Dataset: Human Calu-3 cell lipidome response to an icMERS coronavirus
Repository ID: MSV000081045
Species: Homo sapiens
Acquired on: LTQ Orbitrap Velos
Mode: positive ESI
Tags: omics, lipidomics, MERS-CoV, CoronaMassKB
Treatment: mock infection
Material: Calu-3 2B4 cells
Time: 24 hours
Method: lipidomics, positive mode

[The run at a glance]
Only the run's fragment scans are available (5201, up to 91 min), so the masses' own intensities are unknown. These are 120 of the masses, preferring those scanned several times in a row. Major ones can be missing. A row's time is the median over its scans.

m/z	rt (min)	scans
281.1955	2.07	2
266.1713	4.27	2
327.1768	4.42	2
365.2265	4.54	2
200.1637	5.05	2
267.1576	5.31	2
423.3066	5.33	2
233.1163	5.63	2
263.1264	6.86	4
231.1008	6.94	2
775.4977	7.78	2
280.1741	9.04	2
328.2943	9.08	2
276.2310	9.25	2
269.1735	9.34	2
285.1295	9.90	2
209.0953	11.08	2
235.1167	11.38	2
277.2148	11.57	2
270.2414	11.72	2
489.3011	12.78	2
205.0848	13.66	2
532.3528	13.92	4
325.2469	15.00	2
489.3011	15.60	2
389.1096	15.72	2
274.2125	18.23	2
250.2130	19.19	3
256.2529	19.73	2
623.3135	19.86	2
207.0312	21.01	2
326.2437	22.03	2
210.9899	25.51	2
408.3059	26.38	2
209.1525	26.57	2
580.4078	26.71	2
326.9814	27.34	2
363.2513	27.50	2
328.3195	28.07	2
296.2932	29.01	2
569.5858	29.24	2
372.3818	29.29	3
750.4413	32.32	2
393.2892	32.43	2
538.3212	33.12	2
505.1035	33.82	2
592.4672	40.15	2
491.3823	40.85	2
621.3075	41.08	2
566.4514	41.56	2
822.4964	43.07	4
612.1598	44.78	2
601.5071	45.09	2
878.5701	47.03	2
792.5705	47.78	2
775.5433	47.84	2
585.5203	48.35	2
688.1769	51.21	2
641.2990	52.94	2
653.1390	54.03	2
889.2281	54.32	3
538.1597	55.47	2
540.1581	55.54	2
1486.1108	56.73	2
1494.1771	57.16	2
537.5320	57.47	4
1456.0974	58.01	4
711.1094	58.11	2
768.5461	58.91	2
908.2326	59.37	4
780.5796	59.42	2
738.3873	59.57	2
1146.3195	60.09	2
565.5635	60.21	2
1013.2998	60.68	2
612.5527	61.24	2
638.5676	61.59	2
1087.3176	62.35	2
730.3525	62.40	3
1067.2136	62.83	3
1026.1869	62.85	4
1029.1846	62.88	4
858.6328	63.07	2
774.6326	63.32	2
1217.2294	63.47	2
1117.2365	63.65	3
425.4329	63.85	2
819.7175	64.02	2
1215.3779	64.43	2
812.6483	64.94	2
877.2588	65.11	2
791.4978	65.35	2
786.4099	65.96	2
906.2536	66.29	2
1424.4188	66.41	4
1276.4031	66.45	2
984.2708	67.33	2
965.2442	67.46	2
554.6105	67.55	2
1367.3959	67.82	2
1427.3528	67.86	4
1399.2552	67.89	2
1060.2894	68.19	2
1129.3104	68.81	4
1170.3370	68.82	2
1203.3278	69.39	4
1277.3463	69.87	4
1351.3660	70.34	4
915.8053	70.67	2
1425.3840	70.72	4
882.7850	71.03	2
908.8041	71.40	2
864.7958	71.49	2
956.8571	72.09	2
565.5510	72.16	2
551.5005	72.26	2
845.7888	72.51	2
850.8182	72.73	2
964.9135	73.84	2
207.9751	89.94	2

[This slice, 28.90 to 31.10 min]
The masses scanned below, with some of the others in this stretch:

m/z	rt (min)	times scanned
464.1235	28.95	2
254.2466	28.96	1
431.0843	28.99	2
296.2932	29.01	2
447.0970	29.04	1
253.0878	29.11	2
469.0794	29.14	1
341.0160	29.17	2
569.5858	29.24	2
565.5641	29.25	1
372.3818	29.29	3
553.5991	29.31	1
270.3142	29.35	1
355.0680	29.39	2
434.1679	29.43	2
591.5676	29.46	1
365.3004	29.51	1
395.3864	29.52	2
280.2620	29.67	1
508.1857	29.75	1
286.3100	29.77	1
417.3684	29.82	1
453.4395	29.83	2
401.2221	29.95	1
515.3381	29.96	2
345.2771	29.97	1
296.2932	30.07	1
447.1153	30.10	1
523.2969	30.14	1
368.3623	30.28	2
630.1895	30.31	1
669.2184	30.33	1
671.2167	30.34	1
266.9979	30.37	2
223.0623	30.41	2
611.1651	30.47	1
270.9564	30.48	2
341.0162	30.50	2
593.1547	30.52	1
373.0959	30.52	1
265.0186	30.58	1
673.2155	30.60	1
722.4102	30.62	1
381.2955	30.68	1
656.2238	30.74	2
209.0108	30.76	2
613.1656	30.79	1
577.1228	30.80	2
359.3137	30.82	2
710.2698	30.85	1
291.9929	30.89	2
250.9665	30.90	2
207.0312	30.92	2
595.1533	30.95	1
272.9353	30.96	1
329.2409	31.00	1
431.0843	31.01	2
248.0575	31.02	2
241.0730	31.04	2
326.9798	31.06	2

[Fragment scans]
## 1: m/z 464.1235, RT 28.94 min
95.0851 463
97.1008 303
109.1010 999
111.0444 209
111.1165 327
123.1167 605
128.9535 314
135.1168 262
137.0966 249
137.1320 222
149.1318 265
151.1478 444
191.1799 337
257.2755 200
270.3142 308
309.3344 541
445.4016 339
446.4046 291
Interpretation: Fragments with one fitting formula: 151.1478 C11H19+, 149.1318 C11H17+, 137.1320 C10H17+, 137.0966 C9H13O+, 135.1168 C10H15+, 123.1167 C9H15+, 111.1165 C8H15+, 111.0444 C6H7O2+, 109.1010 C8H13+, 97.1008 C7H13+, 95.0851 C7H11+.

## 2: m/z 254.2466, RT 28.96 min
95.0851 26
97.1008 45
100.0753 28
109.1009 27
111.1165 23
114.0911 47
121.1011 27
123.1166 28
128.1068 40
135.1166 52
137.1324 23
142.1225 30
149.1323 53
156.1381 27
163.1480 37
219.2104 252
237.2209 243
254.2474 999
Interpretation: Likely formula C16H31NO ([M+H]+, ion C16H32NO+). Class: Fatty Acyls.
Peak assignments: 254.2474 = C16H32NO+ (precursor) | 237.2209 = C16H29O+ loss of NH3 | 219.2104 = C16H27+ loss of H2O + NH3 | 156.1381 = C9H18NO+ loss of C7H14 | 142.1225 = C8H16NO+ loss of C8H16 | 137.1324 = C10H17+ loss of C6H15NO | 135.1166 = C10H15+ | 128.1068 = C7H14NO+ loss of C9H18 | 123.1166 = C9H15+ loss of C7H17NO | 121.1011 = C9H13+ | 114.0911 = C6H12NO+ loss of C10H20 | 111.1165 = C8H15+ loss of C8H17NO | 109.1009 = C8H13+ loss of C8H19NO | 100.0753 = C5H10NO+ loss of C11H22 | 97.1008 = C7H13+ loss of C9H19NO | 95.0851 = C7H11+ loss of C9H21NO

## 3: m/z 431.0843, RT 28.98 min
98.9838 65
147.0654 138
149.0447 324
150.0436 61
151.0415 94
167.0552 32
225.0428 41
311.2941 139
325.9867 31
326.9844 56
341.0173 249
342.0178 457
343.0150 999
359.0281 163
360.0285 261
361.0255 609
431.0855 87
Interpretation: Likely metal adduct ion.

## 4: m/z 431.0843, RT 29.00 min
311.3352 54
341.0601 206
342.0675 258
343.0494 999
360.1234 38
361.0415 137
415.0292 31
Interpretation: Candidate ion formulas, none certain: C15H19N4O9S+ 0.23.

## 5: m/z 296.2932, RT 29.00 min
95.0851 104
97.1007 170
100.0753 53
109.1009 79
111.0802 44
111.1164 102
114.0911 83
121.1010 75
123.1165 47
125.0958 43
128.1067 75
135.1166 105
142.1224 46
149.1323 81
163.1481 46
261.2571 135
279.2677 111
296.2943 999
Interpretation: Ion formula C19H38NO+; adduct and structure open. Class: Fatty Acyls.
Peak assignments: 296.2943 = C19H38NO+ (precursor) | 279.2677 = C19H35O+ loss of NH3 | 261.2571 = C19H33+ loss of H2O + NH3 | 149.1323 = C11H17+ | 142.1224 = C8H16NO+ loss of C11H22 | 135.1166 = C10H15+ | 128.1067 = C7H14NO+ loss of C12H24 | 125.0958 = C8H13O+ loss of C11H25N | 123.1165 = C9H15+ loss of C10H23NO | 121.1010 = C9H13+ | 114.0911 = C6H12NO+ loss of C13H26 | 111.1164 = C8H15+ loss of C11H23NO | 111.0802 = C7H11O+ loss of C12H27N | 109.1009 = C8H13+ loss of C11H25NO | 100.0753 = C5H10NO+ loss of C14H28 | 97.1007 = C7H13+ loss of C12H25NO | 95.0851 = C7H11+

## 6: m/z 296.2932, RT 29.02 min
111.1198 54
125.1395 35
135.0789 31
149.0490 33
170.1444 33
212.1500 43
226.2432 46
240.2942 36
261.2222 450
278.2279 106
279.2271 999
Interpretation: Ion formula C19H38NO+; adduct and structure open. A better scan would help confirm this. Much of the strong signal is not assigned to this ion.

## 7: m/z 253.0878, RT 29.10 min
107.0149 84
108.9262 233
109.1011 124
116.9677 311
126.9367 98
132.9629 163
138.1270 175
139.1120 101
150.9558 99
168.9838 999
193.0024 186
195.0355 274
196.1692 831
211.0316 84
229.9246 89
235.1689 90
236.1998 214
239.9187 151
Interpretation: Fragments with one fitting formula: 139.1120 C9H15O+, 109.1011 C8H13+.

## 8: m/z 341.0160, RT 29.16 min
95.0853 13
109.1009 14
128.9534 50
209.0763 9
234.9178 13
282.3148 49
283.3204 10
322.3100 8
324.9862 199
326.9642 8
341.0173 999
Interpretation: Fragments with one fitting formula: 109.1009 C8H13+, 95.0853 C7H11+.

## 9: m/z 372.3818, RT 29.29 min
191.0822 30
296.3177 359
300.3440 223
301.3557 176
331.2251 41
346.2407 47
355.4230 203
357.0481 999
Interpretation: Ion formula C23H50NO2+; adduct and structure open. A better scan would help confirm this.

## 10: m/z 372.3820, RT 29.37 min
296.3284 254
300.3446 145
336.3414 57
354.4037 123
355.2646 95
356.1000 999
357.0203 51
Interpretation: Ion formula C23H50NO2+; adduct and structure open. A better scan would help confirm this. Much of the strong signal is not assigned to this ion.

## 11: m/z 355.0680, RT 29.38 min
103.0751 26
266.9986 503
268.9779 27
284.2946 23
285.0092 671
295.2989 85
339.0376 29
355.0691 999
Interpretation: Likely siloxane background ion.

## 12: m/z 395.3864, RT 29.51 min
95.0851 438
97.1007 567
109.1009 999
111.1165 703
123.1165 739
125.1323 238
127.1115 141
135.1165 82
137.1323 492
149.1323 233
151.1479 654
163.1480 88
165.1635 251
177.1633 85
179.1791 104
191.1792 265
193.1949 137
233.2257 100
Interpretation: Likely formula C26H50O2 ([M+H]+, ion C26H51O2+).
Peak assignments: 193.1949 = C14H25+ | 191.1792 = C14H23+ | 179.1791 = C13H23+ | 177.1633 = C13H21+ | 165.1635 = C12H21+ | 163.1480 = C12H19+ | 151.1479 = C11H19+ | 149.1323 = C11H17+ | 137.1323 = C10H17+ | 135.1165 = C10H15+ | 127.1115 = C8H15O+ | 125.1323 = C9H17+ | 123.1165 = C9H15+ | 111.1165 = C8H15+ | 109.1009 = C8H13+ | 97.1007 = C7H13+ | 95.0851 = C7H11+

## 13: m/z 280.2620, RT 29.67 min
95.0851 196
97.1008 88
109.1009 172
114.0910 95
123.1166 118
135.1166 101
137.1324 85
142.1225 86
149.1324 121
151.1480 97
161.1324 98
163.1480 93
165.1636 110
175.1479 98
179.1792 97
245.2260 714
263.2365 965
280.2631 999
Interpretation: Ion formula C18H34NO+; adduct and structure open.
Peak assignments: 280.2631 = C18H34NO+ (precursor) | 263.2365 = C18H31O+ loss of NH3 | 245.2260 = C18H29+ loss of H2O + NH3 | 179.1792 = C13H23+ loss of C5H11NO | 165.1636 = C12H21+ loss of C6H13NO | 163.1480 = C12H19+ loss of C6H15NO | 151.1480 = C11H19+ loss of C7H15NO | 149.1324 = C11H17+ loss of C7H17NO | 142.1225 = C8H16NO+ loss of C10H18 | 137.1324 = C10H17+ loss of C8H17NO | 135.1166 = C10H15+ loss of C8H19NO | 123.1166 = C9H15+ loss of C9H19NO | 114.0910 = C6H12NO+ loss of C12H22 | 109.1009 = C8H13+ loss of C10H21NO | 97.1008 = C7H13+ loss of C11H21NO | 95.0851 = C7H11+ loss of C11H23NO

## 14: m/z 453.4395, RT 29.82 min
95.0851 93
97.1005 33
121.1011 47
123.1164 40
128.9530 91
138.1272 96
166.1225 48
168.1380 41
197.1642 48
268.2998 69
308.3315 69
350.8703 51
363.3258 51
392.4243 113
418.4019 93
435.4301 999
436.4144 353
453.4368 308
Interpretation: Likely formula C28H56N2O2 ([M+H]+, ion C28H57N2O2+).
Ranked candidates for C28H56N2O2 [M+H]+: octacosanediamide, NC(=O)CCCCCCCCCCCCCCCCCCCCCCCCCCC(N)=O: 0.49 | N'-octadecyldecanediamide, CCCCCCCCCCCCCCCCCCNC(=O)CCCCCCCCC(N)=O: 0.05 | other: 0.46
Peak assignments: 453.4368 = C28H57N2O2+ (precursor) | 436.4144 = C28H54NO2+ loss of NH3 | 435.4301 = C28H55N2O+ loss of H2O | 418.4019 = C28H52NO+ loss of H2O + NH3 | 392.4243 = C27H54N+ loss of CH3NO2 | 308.3315 = C21H42N+ loss of C7H15NO2 | 268.2998 = C18H38N+ loss of C10H19NO2 | 197.1642 = C11H21N2O+ | 168.1380 = C10H18NO+ | 166.1225 = C10H16NO+ | 138.1272 = C9H16N+ | 121.1011 = C9H13+ | 95.0851 = C7H11+

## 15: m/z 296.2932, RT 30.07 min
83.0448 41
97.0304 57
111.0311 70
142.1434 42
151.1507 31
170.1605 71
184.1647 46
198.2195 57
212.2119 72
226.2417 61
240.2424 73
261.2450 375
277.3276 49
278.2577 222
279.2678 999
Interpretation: Ion formula C19H38NO+; adduct and structure open.
Peak assignments: 279.2678 = C19H35O+ loss of NH3

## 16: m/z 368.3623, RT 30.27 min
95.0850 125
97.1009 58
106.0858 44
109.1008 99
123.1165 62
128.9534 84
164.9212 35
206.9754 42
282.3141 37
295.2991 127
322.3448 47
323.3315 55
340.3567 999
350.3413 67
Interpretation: Candidate ion formulas, none certain: C22H46N3O+ 0.16. Fragments with one fitting formula: 123.1165 C9H15+, 109.1008 C8H13+, 97.1009 C7H13+, 95.0850 C7H11+.

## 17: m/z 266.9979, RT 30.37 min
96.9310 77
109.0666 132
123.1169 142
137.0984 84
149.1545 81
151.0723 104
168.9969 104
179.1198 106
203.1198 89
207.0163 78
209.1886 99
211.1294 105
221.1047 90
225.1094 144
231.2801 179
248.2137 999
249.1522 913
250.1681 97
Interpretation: Unassigned.

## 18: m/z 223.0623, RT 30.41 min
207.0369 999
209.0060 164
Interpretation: Likely siloxane background ion. A better scan would help confirm this.

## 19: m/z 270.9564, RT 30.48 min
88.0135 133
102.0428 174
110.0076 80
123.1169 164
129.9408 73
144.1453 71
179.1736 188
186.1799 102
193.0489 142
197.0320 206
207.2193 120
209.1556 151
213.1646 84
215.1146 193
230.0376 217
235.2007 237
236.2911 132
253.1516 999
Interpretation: No annotation.

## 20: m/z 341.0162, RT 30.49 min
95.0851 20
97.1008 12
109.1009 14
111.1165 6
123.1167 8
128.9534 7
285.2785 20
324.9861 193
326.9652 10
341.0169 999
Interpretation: Candidate ion formulas, none certain: C10H15O9P2+ 0.29. Fragments with one fitting formula: 109.1009 C8H13+, 97.1008 C7H13+, 95.0851 C7H11+.

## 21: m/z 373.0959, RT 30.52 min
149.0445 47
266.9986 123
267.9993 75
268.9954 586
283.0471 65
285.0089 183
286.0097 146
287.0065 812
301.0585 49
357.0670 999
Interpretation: Candidate ion formulas, none certain: C13H17N4O9+ 0.10.

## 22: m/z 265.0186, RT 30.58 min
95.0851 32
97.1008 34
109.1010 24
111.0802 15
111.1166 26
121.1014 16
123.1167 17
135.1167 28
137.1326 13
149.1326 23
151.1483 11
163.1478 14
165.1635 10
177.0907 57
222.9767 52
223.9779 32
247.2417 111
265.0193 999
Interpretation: Not annotated.

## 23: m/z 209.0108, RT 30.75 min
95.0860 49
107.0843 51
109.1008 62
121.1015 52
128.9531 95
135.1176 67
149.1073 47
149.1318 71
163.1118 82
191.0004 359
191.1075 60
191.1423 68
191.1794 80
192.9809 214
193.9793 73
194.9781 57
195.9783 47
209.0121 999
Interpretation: Precursor loses H2O to 191.0004.

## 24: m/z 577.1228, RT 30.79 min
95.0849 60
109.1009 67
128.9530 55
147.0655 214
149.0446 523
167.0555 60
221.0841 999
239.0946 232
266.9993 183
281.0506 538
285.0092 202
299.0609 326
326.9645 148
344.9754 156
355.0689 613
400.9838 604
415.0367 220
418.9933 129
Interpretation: Fragments with one fitting formula: 109.1009 C8H13+, 95.0849 C7H11+.

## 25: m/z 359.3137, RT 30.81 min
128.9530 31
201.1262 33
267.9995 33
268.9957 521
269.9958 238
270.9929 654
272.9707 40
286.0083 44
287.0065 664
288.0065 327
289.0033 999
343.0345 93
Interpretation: Tentative composition C21H43O4+. A better scan would help confirm this. Much of the strong signal is not assigned to this ion.

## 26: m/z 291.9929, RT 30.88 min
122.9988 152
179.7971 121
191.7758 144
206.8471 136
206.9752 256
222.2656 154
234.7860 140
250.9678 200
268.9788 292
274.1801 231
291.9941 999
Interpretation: Likely inorganic or metal-containing ion.

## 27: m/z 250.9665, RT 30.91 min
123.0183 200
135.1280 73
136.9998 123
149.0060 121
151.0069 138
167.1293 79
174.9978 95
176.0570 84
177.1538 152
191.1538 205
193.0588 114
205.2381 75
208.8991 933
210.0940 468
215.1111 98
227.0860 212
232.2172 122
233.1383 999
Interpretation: Unassigned.

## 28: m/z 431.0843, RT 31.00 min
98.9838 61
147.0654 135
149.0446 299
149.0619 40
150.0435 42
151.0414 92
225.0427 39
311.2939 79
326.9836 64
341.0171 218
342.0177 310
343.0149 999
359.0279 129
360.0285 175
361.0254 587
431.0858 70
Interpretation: Likely metal adduct ion.

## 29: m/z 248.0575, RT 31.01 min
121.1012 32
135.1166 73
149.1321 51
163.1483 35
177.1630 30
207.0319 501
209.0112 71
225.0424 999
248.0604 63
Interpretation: Likely siloxane background ion.

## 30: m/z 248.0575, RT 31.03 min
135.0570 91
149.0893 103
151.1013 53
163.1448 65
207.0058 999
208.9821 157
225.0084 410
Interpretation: Likely siloxane background ion. A better scan would help confirm this.

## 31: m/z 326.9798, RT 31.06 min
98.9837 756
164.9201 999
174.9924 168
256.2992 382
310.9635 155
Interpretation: Likely inorganic or metal-containing ion.

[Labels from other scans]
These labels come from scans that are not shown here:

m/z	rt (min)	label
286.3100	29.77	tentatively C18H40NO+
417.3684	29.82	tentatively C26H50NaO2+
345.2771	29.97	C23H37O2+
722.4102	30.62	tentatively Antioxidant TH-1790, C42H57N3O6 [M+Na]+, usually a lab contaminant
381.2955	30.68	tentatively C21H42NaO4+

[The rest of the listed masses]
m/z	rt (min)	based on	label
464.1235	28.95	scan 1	not assigned
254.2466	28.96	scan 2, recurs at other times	probably C16H31NO [M+H]+ (perhaps background, or a peak's tail)
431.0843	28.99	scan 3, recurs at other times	probably a metal adduct ion (perhaps background, or a peak's tail)
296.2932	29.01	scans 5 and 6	C19H38NO+
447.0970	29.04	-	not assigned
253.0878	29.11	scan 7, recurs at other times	not assigned (perhaps background, or a peak's tail)
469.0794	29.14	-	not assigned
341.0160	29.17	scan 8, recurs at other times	not assigned (perhaps background, or a peak's tail)
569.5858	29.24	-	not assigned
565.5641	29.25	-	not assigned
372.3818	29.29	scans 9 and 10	probably C23H50NO2+
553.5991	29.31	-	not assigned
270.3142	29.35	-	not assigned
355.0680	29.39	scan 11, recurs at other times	probably a siloxane background ion (perhaps background, or a peak's tail)
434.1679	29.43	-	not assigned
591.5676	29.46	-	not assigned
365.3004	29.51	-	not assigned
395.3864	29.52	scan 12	probably C26H50O2 [M+H]+
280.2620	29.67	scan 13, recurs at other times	C18H34NO+ (perhaps background, or a peak's tail)
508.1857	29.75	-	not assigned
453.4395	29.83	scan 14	probably C28H56N2O2 [M+H]+
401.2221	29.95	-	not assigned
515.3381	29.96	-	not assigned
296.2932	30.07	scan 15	C19H38NO+
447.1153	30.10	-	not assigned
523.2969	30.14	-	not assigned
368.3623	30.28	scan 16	not assigned
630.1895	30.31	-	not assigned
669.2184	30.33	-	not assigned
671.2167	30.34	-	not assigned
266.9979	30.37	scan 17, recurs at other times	not assigned (perhaps background, or a peak's tail)
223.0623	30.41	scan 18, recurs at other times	probably a siloxane background ion (perhaps background, or a peak's tail)
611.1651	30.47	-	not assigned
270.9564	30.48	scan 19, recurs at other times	not assigned (perhaps background, or a peak's tail)
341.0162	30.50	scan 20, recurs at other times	not assigned (perhaps background, or a peak's tail)
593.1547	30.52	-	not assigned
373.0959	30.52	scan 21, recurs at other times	not assigned (perhaps background, or a peak's tail)
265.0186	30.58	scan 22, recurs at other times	not assigned (perhaps background, or a peak's tail)
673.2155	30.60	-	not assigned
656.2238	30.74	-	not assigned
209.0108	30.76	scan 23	not assigned
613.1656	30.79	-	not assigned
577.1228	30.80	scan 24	not assigned
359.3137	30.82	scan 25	tentatively C21H43O4+ (the spectrum may be mixed)
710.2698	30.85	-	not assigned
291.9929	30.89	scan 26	probably an inorganic or metal-containing ion
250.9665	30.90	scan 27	not assigned
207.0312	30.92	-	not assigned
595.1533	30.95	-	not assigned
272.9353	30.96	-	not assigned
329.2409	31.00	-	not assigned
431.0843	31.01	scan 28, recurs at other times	probably a metal adduct ion (perhaps background, or a peak's tail)
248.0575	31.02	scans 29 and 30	probably a siloxane background ion
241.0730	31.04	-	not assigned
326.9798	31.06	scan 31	probably an inorganic or metal-containing ion